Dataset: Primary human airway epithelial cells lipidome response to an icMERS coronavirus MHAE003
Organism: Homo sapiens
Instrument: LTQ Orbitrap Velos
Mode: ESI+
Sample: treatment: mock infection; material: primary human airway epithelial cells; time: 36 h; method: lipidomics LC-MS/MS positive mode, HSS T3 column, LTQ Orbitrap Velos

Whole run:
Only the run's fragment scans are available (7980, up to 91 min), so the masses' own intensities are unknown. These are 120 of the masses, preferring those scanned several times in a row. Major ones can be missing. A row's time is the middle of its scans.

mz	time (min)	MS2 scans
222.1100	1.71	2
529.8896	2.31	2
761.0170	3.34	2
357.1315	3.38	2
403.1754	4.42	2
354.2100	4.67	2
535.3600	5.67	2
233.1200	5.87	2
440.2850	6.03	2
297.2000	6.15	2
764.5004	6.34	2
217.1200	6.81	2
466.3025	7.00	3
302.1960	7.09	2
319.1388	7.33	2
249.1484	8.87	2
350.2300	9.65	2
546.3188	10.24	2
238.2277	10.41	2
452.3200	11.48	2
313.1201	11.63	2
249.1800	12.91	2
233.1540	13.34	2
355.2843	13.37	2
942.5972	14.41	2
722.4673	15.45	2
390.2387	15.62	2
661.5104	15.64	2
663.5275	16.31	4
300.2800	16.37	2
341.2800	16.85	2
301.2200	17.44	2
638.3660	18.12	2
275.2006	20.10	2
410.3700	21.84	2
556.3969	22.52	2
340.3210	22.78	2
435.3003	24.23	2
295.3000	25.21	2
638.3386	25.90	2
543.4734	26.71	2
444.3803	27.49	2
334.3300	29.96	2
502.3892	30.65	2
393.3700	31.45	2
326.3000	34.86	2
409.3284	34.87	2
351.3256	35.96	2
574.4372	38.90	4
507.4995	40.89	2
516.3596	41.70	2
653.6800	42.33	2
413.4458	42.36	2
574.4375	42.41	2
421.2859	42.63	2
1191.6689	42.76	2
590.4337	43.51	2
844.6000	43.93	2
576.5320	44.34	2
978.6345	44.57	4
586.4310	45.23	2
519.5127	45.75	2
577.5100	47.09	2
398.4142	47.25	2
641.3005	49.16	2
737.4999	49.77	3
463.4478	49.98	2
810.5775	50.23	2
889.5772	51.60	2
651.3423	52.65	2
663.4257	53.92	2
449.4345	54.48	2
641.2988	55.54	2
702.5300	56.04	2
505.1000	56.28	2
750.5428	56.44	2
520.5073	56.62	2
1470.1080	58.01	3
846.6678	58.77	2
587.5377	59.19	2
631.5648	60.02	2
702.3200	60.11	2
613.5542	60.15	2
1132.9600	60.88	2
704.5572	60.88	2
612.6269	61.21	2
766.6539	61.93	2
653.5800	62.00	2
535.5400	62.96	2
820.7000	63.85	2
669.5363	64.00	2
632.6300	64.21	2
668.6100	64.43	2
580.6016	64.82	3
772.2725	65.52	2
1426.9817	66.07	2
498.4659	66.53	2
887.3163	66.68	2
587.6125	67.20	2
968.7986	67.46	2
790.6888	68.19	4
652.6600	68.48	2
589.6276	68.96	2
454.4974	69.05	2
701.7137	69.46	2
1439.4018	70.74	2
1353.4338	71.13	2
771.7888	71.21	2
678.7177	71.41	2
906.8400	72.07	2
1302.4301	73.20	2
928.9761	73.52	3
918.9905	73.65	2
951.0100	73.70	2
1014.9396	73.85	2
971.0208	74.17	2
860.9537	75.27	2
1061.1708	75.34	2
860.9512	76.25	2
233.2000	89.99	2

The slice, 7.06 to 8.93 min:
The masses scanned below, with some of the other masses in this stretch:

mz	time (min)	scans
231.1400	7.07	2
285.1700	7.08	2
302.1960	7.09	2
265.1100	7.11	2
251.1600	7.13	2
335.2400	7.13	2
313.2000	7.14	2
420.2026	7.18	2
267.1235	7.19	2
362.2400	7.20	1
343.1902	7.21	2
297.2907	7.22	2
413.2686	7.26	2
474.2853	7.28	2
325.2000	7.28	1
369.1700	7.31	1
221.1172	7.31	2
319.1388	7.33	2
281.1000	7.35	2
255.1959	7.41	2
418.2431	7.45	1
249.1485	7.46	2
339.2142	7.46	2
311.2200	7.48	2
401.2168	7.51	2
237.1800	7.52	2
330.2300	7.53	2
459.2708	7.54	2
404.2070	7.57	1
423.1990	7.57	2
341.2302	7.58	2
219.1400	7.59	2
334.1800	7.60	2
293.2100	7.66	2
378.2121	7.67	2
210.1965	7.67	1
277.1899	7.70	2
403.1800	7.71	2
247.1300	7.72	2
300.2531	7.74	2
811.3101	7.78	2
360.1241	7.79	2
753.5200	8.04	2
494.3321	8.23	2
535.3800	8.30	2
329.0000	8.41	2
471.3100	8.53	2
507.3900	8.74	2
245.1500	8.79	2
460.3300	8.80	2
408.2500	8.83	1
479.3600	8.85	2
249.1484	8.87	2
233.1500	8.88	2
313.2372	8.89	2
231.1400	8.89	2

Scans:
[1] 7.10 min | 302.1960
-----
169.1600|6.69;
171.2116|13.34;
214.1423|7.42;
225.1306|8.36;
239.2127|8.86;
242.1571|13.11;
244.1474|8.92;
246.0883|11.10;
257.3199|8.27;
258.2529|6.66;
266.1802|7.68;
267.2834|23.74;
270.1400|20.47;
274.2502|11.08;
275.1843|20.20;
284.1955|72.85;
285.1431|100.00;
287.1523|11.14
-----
Losses from the precursor: HCN to 275.1843. By mass alone: 171.2116 C12H27+.

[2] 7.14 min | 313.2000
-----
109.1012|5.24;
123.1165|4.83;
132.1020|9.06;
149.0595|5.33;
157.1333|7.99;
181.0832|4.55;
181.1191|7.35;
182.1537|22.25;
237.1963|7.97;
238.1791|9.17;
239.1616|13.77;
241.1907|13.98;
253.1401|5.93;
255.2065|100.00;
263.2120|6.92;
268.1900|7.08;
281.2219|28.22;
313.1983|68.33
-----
Tentative composition C17H29O5+. This scan alone may not settle the call.

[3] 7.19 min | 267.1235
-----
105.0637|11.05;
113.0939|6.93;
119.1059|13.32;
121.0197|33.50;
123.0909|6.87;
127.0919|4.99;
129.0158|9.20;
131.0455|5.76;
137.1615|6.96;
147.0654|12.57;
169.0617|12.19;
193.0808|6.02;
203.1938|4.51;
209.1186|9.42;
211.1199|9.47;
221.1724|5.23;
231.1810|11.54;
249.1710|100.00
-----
Tentative composition C14H19O5+. This scan alone may not settle the call. Some main peaks are unassigned, so the spectrum may be mixed.

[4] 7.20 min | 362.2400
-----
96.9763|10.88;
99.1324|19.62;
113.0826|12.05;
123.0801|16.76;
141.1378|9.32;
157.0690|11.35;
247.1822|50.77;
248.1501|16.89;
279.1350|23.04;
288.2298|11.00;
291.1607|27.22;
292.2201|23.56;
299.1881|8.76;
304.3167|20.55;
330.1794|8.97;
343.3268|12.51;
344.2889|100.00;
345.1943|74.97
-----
By mass alone: 141.1378 C8H17N2+.

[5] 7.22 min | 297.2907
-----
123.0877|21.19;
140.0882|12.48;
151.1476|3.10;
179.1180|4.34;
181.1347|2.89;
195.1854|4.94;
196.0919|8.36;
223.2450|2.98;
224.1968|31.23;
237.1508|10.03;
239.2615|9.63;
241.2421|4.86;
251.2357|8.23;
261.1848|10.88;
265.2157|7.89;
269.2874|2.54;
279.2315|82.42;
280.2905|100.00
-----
The ion is C18H37N2O+. This scan alone may not settle the call. Some main peaks are unassigned, so the spectrum may be mixed.

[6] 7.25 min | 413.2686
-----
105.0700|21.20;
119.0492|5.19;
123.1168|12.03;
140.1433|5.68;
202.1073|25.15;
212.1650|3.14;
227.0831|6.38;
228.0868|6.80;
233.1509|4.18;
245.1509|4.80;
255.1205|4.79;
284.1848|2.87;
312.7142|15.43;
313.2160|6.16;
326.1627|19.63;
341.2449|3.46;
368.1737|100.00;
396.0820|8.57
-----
By mass alone: 140.1433 C9H18N+, 123.1168 C9H15+, 105.0700 C8H9+.

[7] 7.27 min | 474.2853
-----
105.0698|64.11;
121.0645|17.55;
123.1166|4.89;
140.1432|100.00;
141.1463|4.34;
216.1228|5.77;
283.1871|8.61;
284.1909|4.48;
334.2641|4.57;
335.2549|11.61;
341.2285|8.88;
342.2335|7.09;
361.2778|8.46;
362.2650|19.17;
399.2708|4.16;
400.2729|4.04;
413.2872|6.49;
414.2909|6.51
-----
By mass alone: 140.1432 C9H18N+, 105.0698 C8H9+.

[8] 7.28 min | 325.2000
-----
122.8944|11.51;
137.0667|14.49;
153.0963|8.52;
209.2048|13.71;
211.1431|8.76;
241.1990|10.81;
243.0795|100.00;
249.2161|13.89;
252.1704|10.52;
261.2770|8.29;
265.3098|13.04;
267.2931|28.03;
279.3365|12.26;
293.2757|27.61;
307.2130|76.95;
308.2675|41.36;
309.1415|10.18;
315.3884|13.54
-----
Tentative composition C18H29O5+. This scan alone may not settle the call. Some main peaks are unassigned, so the spectrum may be mixed.

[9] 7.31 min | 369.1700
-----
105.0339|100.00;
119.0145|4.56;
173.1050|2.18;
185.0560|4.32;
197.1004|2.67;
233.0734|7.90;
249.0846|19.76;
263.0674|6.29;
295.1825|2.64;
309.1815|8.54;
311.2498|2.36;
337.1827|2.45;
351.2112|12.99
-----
Tentative composition C22H25O5+. This scan alone may not settle the call. Estimated probability 0.51.
Peak assignments: 105.0339 C7H5O+
Chance of each structure for C22H26O6 [M+H-H2O]+: 0.16 Cc1ccc(C2OC3COC(c4ccc(C)cc4)OC3C(C(O)CO)O2)cc1; 0.84 other

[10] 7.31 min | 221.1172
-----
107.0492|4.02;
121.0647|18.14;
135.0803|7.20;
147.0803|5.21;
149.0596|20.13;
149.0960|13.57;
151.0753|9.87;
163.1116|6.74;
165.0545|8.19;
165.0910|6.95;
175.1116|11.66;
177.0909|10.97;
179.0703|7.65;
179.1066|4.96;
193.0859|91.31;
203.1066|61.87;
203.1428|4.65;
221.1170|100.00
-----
The ion is C13H17O3+. Estimated probability 1.00.
Peak assignments: 221.1170 C13H17O3+ (precursor); 203.1066 C13H15O2+ loss of H2O; 193.0859 C11H13O3+ loss of C2H4; 179.1066 C11H15O2+ loss of C2H2O; 179.0703 C10H11O3+ loss of C3H6; 177.0909 C11H13O2+ loss of C2H4O; 175.1116 C12H15O+ loss of CH2O2; 165.0910 C10H13O2+ loss of C3H4O; 165.0545 C9H9O3+ loss of C4H8; 163.1116 C11H15O+ loss of C2H2O2; 151.0753 C9H11O2+ loss of C4H6O; 149.0960 C10H13O+ loss of C3H4O2; 149.0596 C9H9O2+ loss of C4H8O; 147.0803 C10H11O+ loss of C3H6O2; 135.0803 C9H11O+ loss of C4H6O2; 121.0647 C8H9O+ loss of C5H8O2; 107.0492 C7H7O+ loss of C6H10O2

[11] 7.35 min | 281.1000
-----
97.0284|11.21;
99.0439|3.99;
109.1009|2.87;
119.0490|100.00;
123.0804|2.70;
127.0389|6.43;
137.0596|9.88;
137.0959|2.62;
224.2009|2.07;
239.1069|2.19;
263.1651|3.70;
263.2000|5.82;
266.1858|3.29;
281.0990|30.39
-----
The ion is C14H17O6+. Estimated probability 0.95.
Peak assignments: 281.0990 C14H17O6+ (precursor); 137.0596 C8H9O2+ loss of C6H8O4; 127.0389 C6H7O3+ loss of C8H10O3; 119.0490 C8H7O+ loss of C6H10O5; 97.0284 C5H5O2+ loss of C9H12O4

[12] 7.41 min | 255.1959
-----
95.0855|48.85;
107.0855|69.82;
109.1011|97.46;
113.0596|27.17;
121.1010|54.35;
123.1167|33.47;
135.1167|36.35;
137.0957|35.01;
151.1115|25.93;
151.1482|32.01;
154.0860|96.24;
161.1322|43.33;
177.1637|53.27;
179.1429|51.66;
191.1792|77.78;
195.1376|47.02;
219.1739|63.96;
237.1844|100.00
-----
The ion is C15H27O3+. Estimated probability 1.00.
Peak assignments: 237.1844 C15H25O2+ loss of H2O; 219.1739 C15H23O+ loss of 2 H2O; 195.1376 C12H19O2+ loss of C3H8O; 191.1792 C14H23+ loss of CH2O2 + H2O; 179.1429 C12H19O+ loss of C3H8O2; 177.1637 C13H21+ loss of C2H6O3; 161.1322 C12H17+; 151.1482 C11H19+ loss of C4H8O3; 151.1115 C10H15O+ loss of C5H12O2; 137.0957 C9H13O+ loss of C6H14O2; 135.1167 C10H15+ loss of C5H12O3; 123.1167 C9H15+ loss of C6H12O3; 121.1010 C9H13+ loss of C6H14O3; 113.0596 C6H9O2+ loss of C9H18O; 109.1011 C8H13+ loss of C7H14O3; 107.0855 C8H11+ loss of C7H16O3; 95.0855 C7H11+ loss of C8H16O3

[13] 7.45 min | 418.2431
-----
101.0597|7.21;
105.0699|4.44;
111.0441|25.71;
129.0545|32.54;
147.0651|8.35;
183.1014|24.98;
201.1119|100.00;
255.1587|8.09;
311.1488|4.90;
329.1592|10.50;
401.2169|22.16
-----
Tentative: (AA-BD)2 cylic (C20H32O8, [M+NH4]+), O=C1CCCCC(=O)OCCCCOC(=O)CCCCC(=O)OCCCCO1, or a close isomer.
Peak assignments: 401.2169 C20H33O8+ loss of NH3; 255.1587 C14H23O4+ loss of C6H13NO4; 201.1119 C10H17O4+; 183.1014 C10H15O3+; 147.0651 C6H11O4+; 129.0545 C6H9O3+; 111.0441 C6H7O2+; 101.0597 C5H9O2+

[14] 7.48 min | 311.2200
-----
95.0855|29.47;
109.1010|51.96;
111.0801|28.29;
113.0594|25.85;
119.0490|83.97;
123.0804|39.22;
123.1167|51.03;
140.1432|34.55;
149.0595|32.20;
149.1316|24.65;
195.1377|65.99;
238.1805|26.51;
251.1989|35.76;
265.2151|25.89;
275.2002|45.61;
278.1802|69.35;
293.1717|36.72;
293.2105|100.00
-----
The ion is C18H31O4+. Estimated probability 0.99.
Peak assignments: 293.2105 C18H29O3+ loss of H2O; 275.2002 C18H27O2+ loss of 2 H2O; 265.2151 C17H29O2+ loss of CH2O2; 251.1989 C16H27O2+ loss of C2H4O2; 195.1377 C12H19O2+ loss of C6H12O2; 149.1316 C11H17+ loss of C7H14O4; 149.0595 C9H9O2+; 123.1167 C9H15+ loss of C9H16O4; 123.0804 C8H11O+ loss of C10H20O3; 119.0490 C8H7O+; 113.0594 C6H9O2+ loss of C12H22O2; 111.0801 C7H11O+; 109.1010 C8H13+; 95.0855 C7H11+

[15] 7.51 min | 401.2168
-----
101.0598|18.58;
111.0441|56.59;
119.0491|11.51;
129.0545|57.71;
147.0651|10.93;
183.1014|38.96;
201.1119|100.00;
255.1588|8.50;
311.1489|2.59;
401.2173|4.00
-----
Appears at about the same time as scan 13, and the two masses fit one molecule, C20H32O8, as [M+NH4]+ there and [M+H]+ here. So this ion is probably C20H33O8+.
Peak assignments: 401.2173 C20H33O8+ (precursor); 255.1588 C14H23O4+ loss of C6H10O4; 201.1119 C10H17O4+; 183.1014 C10H15O3+; 147.0651 C6H11O4+; 129.0545 C6H9O3+; 119.0491 C8H7O+; 111.0441 C6H7O2+; 101.0598 C5H9O2+

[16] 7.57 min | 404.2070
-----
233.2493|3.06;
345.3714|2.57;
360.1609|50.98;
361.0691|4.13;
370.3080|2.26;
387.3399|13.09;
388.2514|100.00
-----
Tentative composition C22H30NO6+. This scan alone may not settle the call. Some main peaks are unassigned, so the spectrum may be mixed.

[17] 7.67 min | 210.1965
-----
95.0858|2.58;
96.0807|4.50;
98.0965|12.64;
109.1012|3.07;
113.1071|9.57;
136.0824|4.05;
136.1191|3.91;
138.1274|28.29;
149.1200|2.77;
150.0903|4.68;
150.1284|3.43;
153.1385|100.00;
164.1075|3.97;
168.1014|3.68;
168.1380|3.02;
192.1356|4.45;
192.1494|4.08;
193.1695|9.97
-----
C12H24N3+; most likely C12H23N3 as [M+H]+. No structure assigned. Estimated probability 0.83.
Peak assignments: 193.1695 C12H21N2+ loss of NH3; 153.1385 C9H17N2+ loss of C3H7N; 138.1274 C9H16N+ loss of C3H8N2; 113.1071 C6H13N2+ loss of C6H11N; 98.0965 C6H12N+ loss of C6H12N2; 96.0807 C6H10N+ loss of C6H14N2

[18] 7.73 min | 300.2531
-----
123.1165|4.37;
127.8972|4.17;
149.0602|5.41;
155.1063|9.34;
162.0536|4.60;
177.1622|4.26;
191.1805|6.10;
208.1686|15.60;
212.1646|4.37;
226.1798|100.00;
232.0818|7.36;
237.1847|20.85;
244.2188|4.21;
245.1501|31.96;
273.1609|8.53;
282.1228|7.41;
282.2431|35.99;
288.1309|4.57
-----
The ion is C17H34NO3+. Estimated probability 0.98.
Peak assignments: 282.2431 C17H32NO2+ loss of H2O; 237.1847 C15H25O2+; 226.1798 C13H24NO2+ loss of C4H10O; 212.1646 C12H22NO2+ loss of C5H12O; 191.1805 C14H23+; 155.1063 C9H15O2+ loss of C8H19NO; 123.1165 C9H15+ loss of C8H19NO3

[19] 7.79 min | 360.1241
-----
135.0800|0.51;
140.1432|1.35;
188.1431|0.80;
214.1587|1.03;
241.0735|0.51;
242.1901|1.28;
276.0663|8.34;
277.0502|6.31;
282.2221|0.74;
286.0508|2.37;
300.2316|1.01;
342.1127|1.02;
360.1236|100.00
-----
Losses from the precursor: H2O to 342.1127. Candidate ion formulas, none certain: C22H18NO4+ 0.55. If C22H18NO4+: peaks explained: 342.1127 C22H16NO3+, 277.0502 C17H9O4+, 276.0663 C17H10NO3+, 135.0800 C9H11O+.

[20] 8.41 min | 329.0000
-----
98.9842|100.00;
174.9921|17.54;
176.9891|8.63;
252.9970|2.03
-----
C10H14KN2O4S2+; most likely C10H14N2O4S2 as [M+K]+. No structure assigned. Estimated probability 1.00. Class: Benzene and substituted derivatives.
Peak assignments: 176.9891 C6H6KN2S+ loss of C4H8O4S; 98.9842 C2H4KO2+

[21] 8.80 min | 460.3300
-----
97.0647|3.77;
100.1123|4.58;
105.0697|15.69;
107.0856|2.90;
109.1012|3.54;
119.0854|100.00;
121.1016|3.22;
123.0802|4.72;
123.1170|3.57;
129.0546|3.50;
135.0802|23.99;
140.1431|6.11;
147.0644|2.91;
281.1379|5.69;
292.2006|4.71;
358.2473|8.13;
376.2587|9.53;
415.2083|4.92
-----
By mass alone: 140.1431 C9H18N+, 119.0854 C9H11+, 105.0697 C8H9+.

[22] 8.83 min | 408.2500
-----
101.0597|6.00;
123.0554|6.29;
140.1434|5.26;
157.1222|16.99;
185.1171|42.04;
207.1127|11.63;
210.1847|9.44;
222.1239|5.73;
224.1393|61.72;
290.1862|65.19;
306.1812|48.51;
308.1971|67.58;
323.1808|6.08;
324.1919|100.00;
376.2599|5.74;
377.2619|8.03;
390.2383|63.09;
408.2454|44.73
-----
Tentative composition C21H34N3O5+. Estimated probability 0.59.
Peak assignments: 408.2454 C21H34N3O5+ (precursor); 390.2383 C21H32N3O4+ loss of H2O; 324.1919 C16H26N3O4+ loss of C5H8O; 308.1971 C16H26N3O3+ loss of C5H8O2; 306.1812 C16H24N3O3+ loss of C5H10O2; 290.1862 C16H24N3O2+ loss of C5H10O3; 224.1393 C11H18N3O2+ loss of C10H16O3; 222.1239 C11H16N3O2+ loss of C10H18O3; 210.1847 C13H24NO+ loss of C8H10N2O4; 207.1127 C11H15N2O2+; 185.1171 C10H17O3+; 157.1222 C9H17O2+; 140.1434 C9H18N+; 123.0554 C6H7N2O+; 101.0597 C5H9O2+

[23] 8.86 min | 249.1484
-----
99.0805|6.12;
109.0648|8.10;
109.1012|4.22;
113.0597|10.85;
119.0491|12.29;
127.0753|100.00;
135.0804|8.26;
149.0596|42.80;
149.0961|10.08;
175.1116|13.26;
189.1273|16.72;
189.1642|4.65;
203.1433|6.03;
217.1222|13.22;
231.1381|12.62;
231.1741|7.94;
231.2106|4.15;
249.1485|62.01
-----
The ion is C15H21O3+. Estimated probability 1.00.
Peak assignments: 249.1485 C15H21O3+ (precursor); 231.1381 C15H19O2+ loss of H2O; 217.1222 C14H17O2+ loss of CH4O; 203.1433 C14H19O+ loss of CH2O2; 189.1273 C13H17O+ loss of C2H4O2; 175.1116 C12H15O+ loss of C3H6O2; 149.0961 C10H13O+ loss of C5H8O2; 149.0596 C9H9O2+ loss of C6H12O; 135.0804 C9H11O+ loss of C6H10O2; 127.0753 C7H11O2+ loss of C8H10O; 119.0491 C8H7O+ loss of C7H14O2; 113.0597 C6H9O2+ loss of C9H12O; 109.1012 C8H13+ loss of C7H8O3; 109.0648 C7H9O+ loss of C8H12O2; 99.0805 C6H11O+ loss of C9H10O2

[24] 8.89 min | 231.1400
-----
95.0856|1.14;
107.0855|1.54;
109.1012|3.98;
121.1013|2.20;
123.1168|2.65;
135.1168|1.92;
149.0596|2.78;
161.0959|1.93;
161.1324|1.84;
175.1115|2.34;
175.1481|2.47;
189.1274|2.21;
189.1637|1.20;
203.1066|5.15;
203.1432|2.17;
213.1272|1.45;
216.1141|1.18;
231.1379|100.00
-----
The ion is C15H19O2+. Estimated probability 0.92.
Peak assignments: 231.1379 C15H19O2+ (precursor); 216.1141 C14H16O2+•; 213.1272 C15H17O+ loss of H2O; 203.1432 C14H19O+ loss of CO; 203.1066 C13H15O2+ loss of C2H4; 189.1274 C13H17O+ loss of C2H2O; 175.1481 C13H19+ loss of C2O2; 175.1115 C12H15O+ loss of C3H4O; 161.1324 C12H17+ loss of C3H2O2; 161.0959 C11H13O+ loss of C4H6O; 149.0596 C9H9O2+ loss of C6H10; 135.1168 C10H15+ loss of C5H4O2; 123.1168 C9H15+ loss of C6H4O2; 121.1013 C9H13+ loss of C6H6O2; 109.1012 C8H13+ loss of C7H6O2; 107.0855 C8H11+ loss of C7H8O2; 95.0856 C7H11+ loss of C8H8O2

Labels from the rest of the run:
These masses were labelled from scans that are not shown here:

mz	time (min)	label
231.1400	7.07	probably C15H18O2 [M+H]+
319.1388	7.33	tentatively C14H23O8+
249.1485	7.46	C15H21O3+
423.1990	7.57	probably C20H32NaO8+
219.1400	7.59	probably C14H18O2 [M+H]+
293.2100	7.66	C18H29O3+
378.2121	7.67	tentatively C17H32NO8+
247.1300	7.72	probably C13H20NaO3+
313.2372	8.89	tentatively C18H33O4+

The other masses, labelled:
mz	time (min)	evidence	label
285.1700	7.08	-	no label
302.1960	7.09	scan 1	no label
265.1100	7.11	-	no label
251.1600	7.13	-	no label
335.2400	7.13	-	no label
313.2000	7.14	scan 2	tentatively C17H29O5+
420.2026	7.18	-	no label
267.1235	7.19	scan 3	tentatively C14H19O5+ (the spectrum may be mixed)
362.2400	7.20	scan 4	no label
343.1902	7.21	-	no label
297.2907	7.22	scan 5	probably C18H37N2O+ (the spectrum may be mixed)
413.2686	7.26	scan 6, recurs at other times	no label (perhaps background, or a peak's tail)
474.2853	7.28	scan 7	no label
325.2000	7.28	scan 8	tentatively C18H29O5+ (the spectrum may be mixed)
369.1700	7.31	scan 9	tentatively C22H25O5+
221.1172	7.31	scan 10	C13H17O3+
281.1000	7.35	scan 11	C14H17O6+
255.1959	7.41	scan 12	C15H27O3+
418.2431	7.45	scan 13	tentatively (AA-BD)2 cylic or an isomer, C20H32O8 [M+NH4]+, usually a lab contaminant
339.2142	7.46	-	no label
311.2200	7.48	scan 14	C18H31O4+
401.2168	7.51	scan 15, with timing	probably [M+H]+ of the molecule that gives 418.2431 (tentatively (AA-BD)2 cylic or an isomer), usually a lab contaminant
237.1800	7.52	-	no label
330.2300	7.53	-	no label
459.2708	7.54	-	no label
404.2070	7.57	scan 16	tentatively C22H30NO6+ (the spectrum may be mixed)
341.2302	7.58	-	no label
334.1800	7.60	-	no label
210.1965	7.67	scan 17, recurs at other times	probably C12H23N3 [M+H]+ (perhaps background, or a peak's tail)
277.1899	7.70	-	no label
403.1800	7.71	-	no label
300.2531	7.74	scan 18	C17H34NO3+
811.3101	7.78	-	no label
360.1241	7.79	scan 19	no label
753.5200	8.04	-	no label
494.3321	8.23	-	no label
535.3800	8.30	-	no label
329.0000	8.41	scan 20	probably C10H14N2O4S2 [M+K]+
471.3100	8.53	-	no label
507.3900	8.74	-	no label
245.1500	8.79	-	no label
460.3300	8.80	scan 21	no label
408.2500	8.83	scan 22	tentatively C21H34N3O5+
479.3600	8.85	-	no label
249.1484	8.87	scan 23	C15H21O3+
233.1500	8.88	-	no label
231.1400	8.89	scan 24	C15H19O2+

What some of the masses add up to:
- At 7.45 min, 2 masses probably come from one molecule, tentatively (AA-BD)2 cylic or an isomer (C20H32O8), usually a lab contaminant: 418.2431 [M+NH4]+ and 401.2168 [M+H]+.